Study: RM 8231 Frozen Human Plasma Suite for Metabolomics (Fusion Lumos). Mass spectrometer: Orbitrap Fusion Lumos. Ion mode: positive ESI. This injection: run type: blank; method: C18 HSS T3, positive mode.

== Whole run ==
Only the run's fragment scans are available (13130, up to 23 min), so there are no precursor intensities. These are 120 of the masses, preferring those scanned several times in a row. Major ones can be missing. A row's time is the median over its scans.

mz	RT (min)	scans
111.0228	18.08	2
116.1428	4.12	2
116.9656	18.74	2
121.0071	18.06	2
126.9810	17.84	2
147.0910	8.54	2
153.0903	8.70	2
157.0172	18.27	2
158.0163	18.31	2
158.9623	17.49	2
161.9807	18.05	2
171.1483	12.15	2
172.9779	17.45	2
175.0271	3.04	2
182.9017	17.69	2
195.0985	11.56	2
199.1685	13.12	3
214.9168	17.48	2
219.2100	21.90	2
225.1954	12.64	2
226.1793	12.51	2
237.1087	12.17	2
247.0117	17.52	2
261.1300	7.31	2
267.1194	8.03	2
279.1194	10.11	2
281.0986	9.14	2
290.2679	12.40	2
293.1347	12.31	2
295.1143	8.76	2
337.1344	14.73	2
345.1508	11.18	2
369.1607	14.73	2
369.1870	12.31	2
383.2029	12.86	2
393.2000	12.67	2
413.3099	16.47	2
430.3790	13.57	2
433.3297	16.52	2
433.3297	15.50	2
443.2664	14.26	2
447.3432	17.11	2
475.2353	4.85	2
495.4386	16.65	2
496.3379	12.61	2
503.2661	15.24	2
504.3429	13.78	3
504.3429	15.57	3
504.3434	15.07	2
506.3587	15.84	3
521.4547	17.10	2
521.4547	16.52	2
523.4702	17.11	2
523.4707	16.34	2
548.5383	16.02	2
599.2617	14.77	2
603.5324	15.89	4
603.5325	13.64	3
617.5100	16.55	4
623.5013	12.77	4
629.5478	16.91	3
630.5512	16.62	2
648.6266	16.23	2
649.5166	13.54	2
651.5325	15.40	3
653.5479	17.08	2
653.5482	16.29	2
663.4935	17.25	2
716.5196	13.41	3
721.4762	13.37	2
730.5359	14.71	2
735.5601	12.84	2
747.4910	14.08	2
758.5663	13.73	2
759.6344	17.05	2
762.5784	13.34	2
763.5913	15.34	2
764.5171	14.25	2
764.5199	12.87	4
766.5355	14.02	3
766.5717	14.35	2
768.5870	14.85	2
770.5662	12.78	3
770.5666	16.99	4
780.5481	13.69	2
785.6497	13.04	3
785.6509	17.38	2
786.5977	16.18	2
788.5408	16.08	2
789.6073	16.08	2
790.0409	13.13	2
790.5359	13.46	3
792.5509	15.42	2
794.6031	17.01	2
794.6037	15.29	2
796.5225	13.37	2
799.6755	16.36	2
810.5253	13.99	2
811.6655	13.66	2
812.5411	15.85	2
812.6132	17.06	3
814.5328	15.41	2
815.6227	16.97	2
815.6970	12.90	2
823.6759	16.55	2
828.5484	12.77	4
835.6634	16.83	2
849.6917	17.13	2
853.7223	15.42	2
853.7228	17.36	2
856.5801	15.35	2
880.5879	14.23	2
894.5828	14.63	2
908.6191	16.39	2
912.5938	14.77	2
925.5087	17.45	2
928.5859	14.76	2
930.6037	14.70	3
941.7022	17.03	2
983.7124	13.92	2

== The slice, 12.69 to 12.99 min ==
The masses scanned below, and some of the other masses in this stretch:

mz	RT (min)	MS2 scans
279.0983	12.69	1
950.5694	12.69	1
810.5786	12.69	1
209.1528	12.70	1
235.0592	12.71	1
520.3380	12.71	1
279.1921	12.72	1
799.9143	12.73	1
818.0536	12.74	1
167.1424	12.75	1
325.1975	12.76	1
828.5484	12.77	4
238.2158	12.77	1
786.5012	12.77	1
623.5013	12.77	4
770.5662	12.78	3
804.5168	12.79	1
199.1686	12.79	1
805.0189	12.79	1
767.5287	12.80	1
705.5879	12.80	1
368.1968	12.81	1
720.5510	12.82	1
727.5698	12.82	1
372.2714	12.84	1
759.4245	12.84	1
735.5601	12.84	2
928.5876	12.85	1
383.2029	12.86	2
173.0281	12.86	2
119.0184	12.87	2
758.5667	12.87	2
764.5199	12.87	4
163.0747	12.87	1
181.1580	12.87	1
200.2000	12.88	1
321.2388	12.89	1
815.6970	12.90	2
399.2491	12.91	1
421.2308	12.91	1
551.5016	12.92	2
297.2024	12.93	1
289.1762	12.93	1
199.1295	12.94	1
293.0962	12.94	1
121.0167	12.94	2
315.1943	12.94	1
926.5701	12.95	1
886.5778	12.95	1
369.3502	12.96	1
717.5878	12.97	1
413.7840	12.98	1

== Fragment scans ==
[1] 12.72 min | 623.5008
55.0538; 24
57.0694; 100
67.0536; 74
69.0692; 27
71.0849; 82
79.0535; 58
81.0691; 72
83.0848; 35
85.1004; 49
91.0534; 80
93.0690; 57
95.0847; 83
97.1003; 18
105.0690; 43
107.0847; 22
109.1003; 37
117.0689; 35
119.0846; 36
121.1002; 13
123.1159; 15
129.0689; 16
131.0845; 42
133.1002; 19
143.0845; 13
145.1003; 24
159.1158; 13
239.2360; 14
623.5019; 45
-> Tentative composition C41H67O4+.
Fragment ions: 55.0538 = C4H7+; 57.0694 = C4H9+; 67.0536 = C5H7+; 69.0692 = C5H9+; 71.0849 = C5H11+; 79.0535 = C6H7+; 81.0691 = C6H9+; 83.0848 = C6H11+; 85.1004 = C6H13+; 91.0534 = C7H7+; 93.0690 = C7H9+; 95.0847 = C7H11+; 97.1003 = C7H13+; 105.0690 = C8H9+; 107.0847 = C8H11+; 109.1003 = C8H13+; 117.0689 = C9H9+; 119.0846 = C9H11+; 121.1002 = C9H13+; 123.1159 = C9H15+; 129.0689 = C10H9+; 131.0845 = C10H11+; 133.1002 = C10H13+; 143.0845 = C11H11+; 145.1003 = C11H13+; 159.1158 = C12H15+; 239.2360 = C16H31O+; 623.5019 = C41H67O4+ precursor

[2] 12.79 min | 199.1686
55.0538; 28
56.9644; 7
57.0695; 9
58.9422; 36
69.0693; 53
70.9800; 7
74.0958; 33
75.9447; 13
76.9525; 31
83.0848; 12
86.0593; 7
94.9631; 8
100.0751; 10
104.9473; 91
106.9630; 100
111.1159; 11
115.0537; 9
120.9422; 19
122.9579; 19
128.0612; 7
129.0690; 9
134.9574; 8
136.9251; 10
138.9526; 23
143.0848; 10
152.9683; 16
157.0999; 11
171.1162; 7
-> The ion is C12H23O2+. Some main peaks are unassigned, so the spectrum may be mixed.

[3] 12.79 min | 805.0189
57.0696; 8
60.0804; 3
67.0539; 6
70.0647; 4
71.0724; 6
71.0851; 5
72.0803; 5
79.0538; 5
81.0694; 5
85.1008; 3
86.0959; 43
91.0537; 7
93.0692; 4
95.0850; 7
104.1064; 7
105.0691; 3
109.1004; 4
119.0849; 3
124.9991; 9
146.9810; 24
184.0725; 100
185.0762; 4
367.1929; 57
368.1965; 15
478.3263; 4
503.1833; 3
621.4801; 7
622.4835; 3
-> Low-mass fragments fit 104.1064 C5H14NO+, 95.0850 C7H11+, 91.0537 C7H7+, 86.0959 C5H12N+, 81.0694 C6H9+, 79.0538 C6H7+, 72.0803 C4H10N+, 67.0539 C5H7+, 57.0696 C4H9+. Formula: undetermined. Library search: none.

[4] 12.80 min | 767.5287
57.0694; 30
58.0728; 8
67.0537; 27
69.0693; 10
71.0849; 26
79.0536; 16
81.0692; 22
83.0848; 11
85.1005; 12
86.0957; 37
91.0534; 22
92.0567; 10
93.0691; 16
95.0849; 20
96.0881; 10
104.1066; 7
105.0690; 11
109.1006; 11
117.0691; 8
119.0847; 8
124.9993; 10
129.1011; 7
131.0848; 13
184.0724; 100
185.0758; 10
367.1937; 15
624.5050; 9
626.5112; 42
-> Low-mass fragments fit 131.0848 C10H11+, 129.1011 C6H13N2O+, 119.0847 C9H11+, 117.0691 C9H9+, 109.1006 C8H13+, 105.0690 C8H9+, 104.1066 C5H14NO+, 95.0849 C7H11+, 93.0691 C7H9+, 91.0534 C7H7+, 86.0957 C5H12N+, 85.1005 C6H13+, 83.0848 C6H11+, 81.0692 C6H9+, 79.0536 C6H7+, 71.0849 C5H11+, 69.0693 C5H9+, 67.0537 C5H7+, 57.0694 C4H9+. Formula: undetermined. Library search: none.

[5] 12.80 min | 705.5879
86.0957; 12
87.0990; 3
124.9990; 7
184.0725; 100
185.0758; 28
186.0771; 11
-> Lipid: SM 34:0;O2 (C39H81N2O6P, [M+H]+).
Fragment ions: 86.0957 = C5H12N+; 124.9990 = C2H6O4P+; 184.0725 = C5H15NO4P+

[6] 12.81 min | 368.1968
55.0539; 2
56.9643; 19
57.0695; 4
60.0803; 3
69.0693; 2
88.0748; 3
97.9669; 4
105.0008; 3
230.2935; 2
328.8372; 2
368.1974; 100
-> Low-mass fragments fit 88.0748 C4H10NO+, 69.0693 C5H9+, 60.0803 C3H10N+, 57.0695 C4H9+, 55.0539 C4H7+. Formula: undetermined. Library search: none.

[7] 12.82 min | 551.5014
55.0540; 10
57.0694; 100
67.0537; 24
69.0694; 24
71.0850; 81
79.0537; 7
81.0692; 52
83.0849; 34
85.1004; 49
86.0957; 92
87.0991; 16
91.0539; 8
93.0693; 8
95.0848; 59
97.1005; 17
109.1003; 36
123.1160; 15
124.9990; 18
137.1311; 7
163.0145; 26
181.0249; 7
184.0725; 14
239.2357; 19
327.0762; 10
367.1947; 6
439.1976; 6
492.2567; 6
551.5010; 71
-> Low-mass fragments fit 137.1311 C10H17+, 123.1160 C9H15+, 109.1003 C8H13+, 97.1005 C7H13+, 95.0848 C7H11+, 93.0693 C7H9+, 91.0539 C7H7+, 86.0957 C5H12N+, 85.1004 C6H13+, 83.0849 C6H11+, 81.0692 C6H9+, 79.0537 C6H7+, 71.0850 C5H11+, 69.0694 C5H9+, 67.0537 C5H7+, 57.0694 C4H9+, 55.0540 C4H7+. Formula: undetermined. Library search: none.

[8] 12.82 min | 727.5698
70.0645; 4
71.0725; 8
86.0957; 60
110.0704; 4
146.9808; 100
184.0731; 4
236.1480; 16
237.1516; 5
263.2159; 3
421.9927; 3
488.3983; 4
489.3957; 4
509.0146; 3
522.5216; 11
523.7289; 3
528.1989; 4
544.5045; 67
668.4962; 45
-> Elutes with scan 5, and together they fit one molecule, C39H81N2O6P, as [M+H]+ there and [M+Na]+ here. That would make the ion C39H81N2NaO6P+.
Fragment ions: 86.0957 = C5H12N+; 146.9808 = C2H5NaO4P+; 522.5216 = C34H68NO2+; 668.4962 = C36H72NNaO6P+ loss of C3H9N

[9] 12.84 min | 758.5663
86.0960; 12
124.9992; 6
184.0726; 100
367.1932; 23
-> [M+H]+ of PC 34:2, C42H80NO8P (rule-based lipid annotation). Sum composition; the individual chains are not resolved.
Fragment ions: 86.0960 = C5H12N+; 124.9992 = C2H6O4P+; 184.0726 = C5H15NO4P+

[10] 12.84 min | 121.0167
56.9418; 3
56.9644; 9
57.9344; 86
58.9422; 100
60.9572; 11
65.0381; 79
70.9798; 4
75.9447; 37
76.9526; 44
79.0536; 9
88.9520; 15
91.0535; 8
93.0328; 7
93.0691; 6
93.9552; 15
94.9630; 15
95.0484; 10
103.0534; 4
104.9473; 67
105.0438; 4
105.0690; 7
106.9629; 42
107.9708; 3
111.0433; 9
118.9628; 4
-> Likely inorganic or metal-containing ion.

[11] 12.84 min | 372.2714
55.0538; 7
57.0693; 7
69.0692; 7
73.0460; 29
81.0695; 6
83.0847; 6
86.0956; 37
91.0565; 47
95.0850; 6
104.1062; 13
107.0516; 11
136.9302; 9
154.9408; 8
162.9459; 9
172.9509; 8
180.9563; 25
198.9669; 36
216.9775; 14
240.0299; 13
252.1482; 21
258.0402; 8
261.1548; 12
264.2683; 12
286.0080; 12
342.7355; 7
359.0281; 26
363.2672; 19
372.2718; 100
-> Low-mass fragments fit 104.1062 C5H14NO+, 95.0850 C7H11+, 86.0956 C5H12N+, 83.0847 C6H11+, 81.0695 C6H9+, 69.0692 C5H9+, 57.0693 C4H9+, 55.0538 C4H7+. Formula: undetermined. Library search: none.

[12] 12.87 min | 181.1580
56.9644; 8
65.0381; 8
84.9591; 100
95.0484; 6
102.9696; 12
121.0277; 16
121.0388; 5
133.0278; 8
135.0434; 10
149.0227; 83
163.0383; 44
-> Tentative composition C12H21O+. This ion alone may not settle the call. Some main peaks are unassigned, so the spectrum may be mixed.

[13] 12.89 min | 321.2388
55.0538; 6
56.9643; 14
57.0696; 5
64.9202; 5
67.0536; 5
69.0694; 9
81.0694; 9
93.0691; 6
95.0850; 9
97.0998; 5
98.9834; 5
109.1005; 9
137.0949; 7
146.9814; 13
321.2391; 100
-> Tentative composition C18H34NaO3+. This ion alone may not settle the call.
Fragment ions: 55.0538 = C4H7+; 57.0696 = C4H9+; 67.0536 = C5H7+; 69.0694 = C5H9+; 81.0694 = C6H9+; 93.0691 = C7H9+; 95.0850 = C7H11+; 97.0998 = C7H13+; 109.1005 = C8H13+; 137.0949 = C9H13O+; 321.2391 = C18H34NaO3+ precursor

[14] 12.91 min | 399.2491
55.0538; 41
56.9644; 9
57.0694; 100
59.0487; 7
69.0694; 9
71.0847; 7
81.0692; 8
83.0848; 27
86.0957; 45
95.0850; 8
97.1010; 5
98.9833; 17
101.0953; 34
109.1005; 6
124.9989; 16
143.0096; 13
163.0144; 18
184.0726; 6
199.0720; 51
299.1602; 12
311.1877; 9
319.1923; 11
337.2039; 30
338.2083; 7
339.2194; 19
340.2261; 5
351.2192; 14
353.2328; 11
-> Low-mass fragments fit 109.1005 C8H13+, 101.0953 C6H13O+, 97.1010 C7H13+, 95.0850 C7H11+, 86.0957 C5H12N+, 83.0848 C6H11+, 81.0692 C6H9+, 71.0847 C5H11+, 69.0694 C5H9+, 59.0487 C3H7O+, 57.0694 C4H9+, 55.0538 C4H7+. Formula: undetermined. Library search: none.

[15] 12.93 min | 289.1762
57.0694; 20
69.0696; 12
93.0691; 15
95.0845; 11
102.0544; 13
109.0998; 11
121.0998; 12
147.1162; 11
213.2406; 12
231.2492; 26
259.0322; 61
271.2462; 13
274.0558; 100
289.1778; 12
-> Low-mass fragments fit 147.1162 C11H15+, 121.0998 C9H13+, 109.0998 C8H13+, 102.0544 C4H8NO2+, 95.0845 C7H11+, 93.0691 C7H9+, 69.0696 C5H9+, 57.0694 C4H9+. Formula: undetermined. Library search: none.

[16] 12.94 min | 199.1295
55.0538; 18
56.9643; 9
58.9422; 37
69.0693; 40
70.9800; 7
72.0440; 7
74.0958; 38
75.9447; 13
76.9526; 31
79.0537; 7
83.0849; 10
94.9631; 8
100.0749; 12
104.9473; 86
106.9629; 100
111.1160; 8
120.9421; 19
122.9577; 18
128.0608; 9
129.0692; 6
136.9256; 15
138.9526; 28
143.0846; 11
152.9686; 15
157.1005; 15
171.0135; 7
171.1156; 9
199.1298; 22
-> Low-mass fragments fit 74.0958 C4H12N+. Formula: undetermined. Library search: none.

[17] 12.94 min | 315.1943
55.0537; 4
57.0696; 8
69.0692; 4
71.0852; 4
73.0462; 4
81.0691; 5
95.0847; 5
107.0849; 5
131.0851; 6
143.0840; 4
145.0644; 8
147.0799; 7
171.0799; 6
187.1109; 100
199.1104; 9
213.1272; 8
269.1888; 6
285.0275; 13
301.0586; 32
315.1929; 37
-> Tentatively CC(C)c1ccc2c(c1)C(=O)CC1C(C)(C(=O)O)CCCC21C (C20H26O3, [M+H]+). Class: Prenol lipids.
Fragment ions: 55.0537 = C4H7+; 57.0696 = C4H9+; 69.0692 = C5H9+; 71.0852 = C5H11+; 81.0691 = C6H9+; 95.0847 = C7H11+; 107.0849 = C8H11+; 131.0851 = C10H11+; 143.0840 = C11H11+; 145.0644 = C10H9O+; 147.0799 = C10H11O+; 171.0799 = C12H11O+; 187.1109 = C13H15O+; 199.1104 = C14H15O+; 269.1888 = C19H25O+ loss of CH2O2; 315.1929 = C20H27O3+ precursor
Structure candidates for C20H26O3 [M+H]+, most likely first: CC(C)c1ccc2c(c1)C(=O)CC1C(C)(C(=O)O)CCCC21C, p=0.64; CC(C)c1ccc2c(c1)C(=O)CC1C(C)(C)CCCC21C(=O)O, p=0.06; CC(C)c1ccc2c(c1)C(=O)CC1C(C)(OC=O)CCCC21C, p=0.05; CC(C)c1ccc2c(c1)CC(=O)C1C(C)(C(=O)O)CCCC21C, p=0.04; CC(C)c1ccc2c(c1)C(=O)CC1(C)C(C(=O)O)CCCC21C, p=0.04; none of these, p=0.17

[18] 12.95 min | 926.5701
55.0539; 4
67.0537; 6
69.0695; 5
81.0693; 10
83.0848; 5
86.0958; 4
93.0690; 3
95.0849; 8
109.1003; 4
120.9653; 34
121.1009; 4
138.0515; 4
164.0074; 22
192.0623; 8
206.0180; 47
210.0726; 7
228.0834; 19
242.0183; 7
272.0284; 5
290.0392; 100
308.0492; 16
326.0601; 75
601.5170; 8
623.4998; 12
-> Likely formula C47H86NO13P ([M+Na]+, ion C47H86NNaO13P+).
Fragment ions: 67.0537 = C5H7+; 69.0695 = C5H9+; 81.0693 = C6H9+; 83.0848 = C6H11+; 95.0849 = C7H11+; 109.1003 = C8H13+; 138.0515 = C5H9NNaO2+; 164.0074 = C2H8NNaO4P+; 192.0623 = C8H11NNaO3+; 206.0180 = C4H10NNaO5P+; 210.0726 = C8H13NNaO4+; 228.0834 = C8H15NNaO5+; 272.0284 = C8H12NNaO6P+; 290.0392 = C14H10O7+•; 308.0492 = C8H16NNaO8P+; 623.4998 = C41H67O4+

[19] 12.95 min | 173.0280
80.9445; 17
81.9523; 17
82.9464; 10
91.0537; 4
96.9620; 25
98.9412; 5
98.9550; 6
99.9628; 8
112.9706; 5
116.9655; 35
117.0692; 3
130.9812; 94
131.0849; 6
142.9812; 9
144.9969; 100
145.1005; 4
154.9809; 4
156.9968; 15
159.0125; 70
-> Likely inorganic or metal-containing ion. This scan alone may not settle the call.

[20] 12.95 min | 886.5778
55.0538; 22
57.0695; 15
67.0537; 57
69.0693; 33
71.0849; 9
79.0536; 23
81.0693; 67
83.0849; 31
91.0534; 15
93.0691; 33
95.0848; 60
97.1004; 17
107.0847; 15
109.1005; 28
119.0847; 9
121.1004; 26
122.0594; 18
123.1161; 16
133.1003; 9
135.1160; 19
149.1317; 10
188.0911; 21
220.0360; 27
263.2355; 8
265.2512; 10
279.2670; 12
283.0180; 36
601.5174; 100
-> Tentative composition C47H85NO12P+. This ion alone may not settle the call.
Fragment ions: 55.0538 = C4H7+; 57.0695 = C4H9+; 67.0537 = C5H7+; 69.0693 = C5H9+; 71.0849 = C5H11+; 79.0536 = C6H7+; 81.0693 = C6H9+; 83.0849 = C6H11+; 91.0534 = C7H7+; 93.0691 = C7H9+; 95.0848 = C7H11+; 97.1004 = C7H13+; 107.0847 = C8H11+; 109.1005 = C8H13+; 119.0847 = C9H11+; 121.1004 = C9H13+; 122.0594 = C7H8NO+; 123.1161 = C9H15+; 133.1003 = C10H13+; 135.1160 = C10H15+; 149.1317 = C11H17+; 188.0911 = C8H14NO4+; 220.0360 = C7H11NO5P+; 263.2355 = C18H31O+; 265.2512 = C18H33O+; 279.2670 = C19H35O+

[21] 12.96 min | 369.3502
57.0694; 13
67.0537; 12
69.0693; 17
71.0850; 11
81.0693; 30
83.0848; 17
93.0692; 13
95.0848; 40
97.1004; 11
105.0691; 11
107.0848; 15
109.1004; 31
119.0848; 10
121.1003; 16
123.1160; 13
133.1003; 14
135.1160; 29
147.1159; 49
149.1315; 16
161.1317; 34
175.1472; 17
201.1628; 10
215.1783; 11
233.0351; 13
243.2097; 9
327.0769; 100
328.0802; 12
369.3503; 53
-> The ion is C27H45+. Class: Steroids and steroid derivatives. Possibly formed in the source.
Fragment ions: 57.0694 = C4H9+; 67.0537 = C5H7+; 69.0693 = C5H9+; 71.0850 = C5H11+; 81.0693 = C6H9+; 83.0848 = C6H11+; 93.0692 = C7H9+; 95.0848 = C7H11+; 97.1004 = C7H13+; 105.0691 = C8H9+; 107.0848 = C8H11+; 109.1004 = C8H13+; 119.0848 = C9H11+; 121.1003 = C9H13+; 123.1160 = C9H15+; 133.1003 = C10H13+; 135.1160 = C10H15+; 147.1159 = C11H15+; 149.1315 = C11H17+; 161.1317 = C12H17+; 175.1472 = C13H19+; 201.1628 = C15H21+; 215.1783 = C16H23+; 243.2097 = C18H27+; 369.3503 = C27H45+ precursor

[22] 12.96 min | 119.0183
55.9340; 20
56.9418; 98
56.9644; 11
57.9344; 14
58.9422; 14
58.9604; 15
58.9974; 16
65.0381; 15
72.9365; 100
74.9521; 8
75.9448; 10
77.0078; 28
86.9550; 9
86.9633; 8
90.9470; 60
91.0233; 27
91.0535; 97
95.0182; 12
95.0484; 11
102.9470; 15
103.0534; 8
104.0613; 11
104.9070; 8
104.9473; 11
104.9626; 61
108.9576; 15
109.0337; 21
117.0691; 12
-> Likely inorganic or metal-containing ion.

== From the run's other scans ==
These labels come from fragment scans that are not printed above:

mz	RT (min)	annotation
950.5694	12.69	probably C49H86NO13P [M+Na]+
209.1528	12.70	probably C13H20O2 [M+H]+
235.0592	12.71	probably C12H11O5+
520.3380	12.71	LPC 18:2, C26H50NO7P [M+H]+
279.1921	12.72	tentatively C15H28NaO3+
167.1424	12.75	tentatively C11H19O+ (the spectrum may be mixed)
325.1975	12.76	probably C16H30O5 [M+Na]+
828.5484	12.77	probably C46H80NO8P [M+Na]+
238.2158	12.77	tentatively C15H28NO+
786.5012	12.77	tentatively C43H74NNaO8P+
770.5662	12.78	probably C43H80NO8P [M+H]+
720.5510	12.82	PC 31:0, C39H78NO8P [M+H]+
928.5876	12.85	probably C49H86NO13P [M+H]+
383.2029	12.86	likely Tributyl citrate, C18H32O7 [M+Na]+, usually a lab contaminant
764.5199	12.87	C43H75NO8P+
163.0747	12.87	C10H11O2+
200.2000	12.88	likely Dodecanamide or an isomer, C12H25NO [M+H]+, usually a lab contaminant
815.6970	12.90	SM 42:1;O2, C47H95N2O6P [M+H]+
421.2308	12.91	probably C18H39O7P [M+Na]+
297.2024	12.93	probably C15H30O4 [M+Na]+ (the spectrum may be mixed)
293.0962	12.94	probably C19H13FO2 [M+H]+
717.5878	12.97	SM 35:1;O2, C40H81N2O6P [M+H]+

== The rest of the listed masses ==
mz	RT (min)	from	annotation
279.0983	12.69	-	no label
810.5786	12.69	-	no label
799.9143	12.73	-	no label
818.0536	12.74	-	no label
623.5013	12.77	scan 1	tentatively C41H67O4+
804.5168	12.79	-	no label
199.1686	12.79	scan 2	probably C12H23O2+ (the spectrum may be mixed)
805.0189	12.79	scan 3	no label
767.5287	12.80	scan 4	no label
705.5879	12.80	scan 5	SM 34:0;O2, C39H81N2O6P [M+H]+
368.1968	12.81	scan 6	no label
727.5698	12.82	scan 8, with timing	probably [M+Na]+ of the molecule that gives 705.5879 (SM 34:0;O2)
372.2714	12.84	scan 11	no label
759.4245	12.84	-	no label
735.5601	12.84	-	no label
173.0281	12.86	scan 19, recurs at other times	probably an inorganic or metal-containing ion (perhaps background, or a peak's tail)
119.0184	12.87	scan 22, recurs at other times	probably an inorganic or metal-containing ion (perhaps background, or a peak's tail)
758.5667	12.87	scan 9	PC 34:2, C42H80NO8P [M+H]+
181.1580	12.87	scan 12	tentatively C12H21O+ (the spectrum may be mixed)
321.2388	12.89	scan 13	tentatively C18H34NaO3+
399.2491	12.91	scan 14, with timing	probably [M+H]+ of the molecule that gives 421.2308 (C18H39O7P)
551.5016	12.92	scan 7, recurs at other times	no label (perhaps background, or a peak's tail)
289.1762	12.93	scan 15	no label
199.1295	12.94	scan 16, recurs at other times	no label (perhaps background, or a peak's tail)
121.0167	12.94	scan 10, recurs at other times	probably an inorganic or metal-containing ion (perhaps background, or a peak's tail)
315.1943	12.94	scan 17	tentatively CC(C)c1ccc2c(c1)C(=O)CC1C(C)(C(=O)O)CCCC21C, C20H26O3 [M+H]+
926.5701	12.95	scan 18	probably C47H86NO13P [M+Na]+
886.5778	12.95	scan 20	tentatively C47H85NO12P+
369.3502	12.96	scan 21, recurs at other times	C27H45+ (perhaps background, or a peak's tail)
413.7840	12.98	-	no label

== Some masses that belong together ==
- At 12.80 min, 2 masses probably come from one molecule, SM 34:0;O2 (C39H81N2O6P): 705.5879 [M+H]+ and 727.5698 [M+Na]+.
- At 12.91 min, 2 masses probably come from one molecule, C18H39O7P: 421.2308 [M+Na]+ and 399.2491 [M+H]+.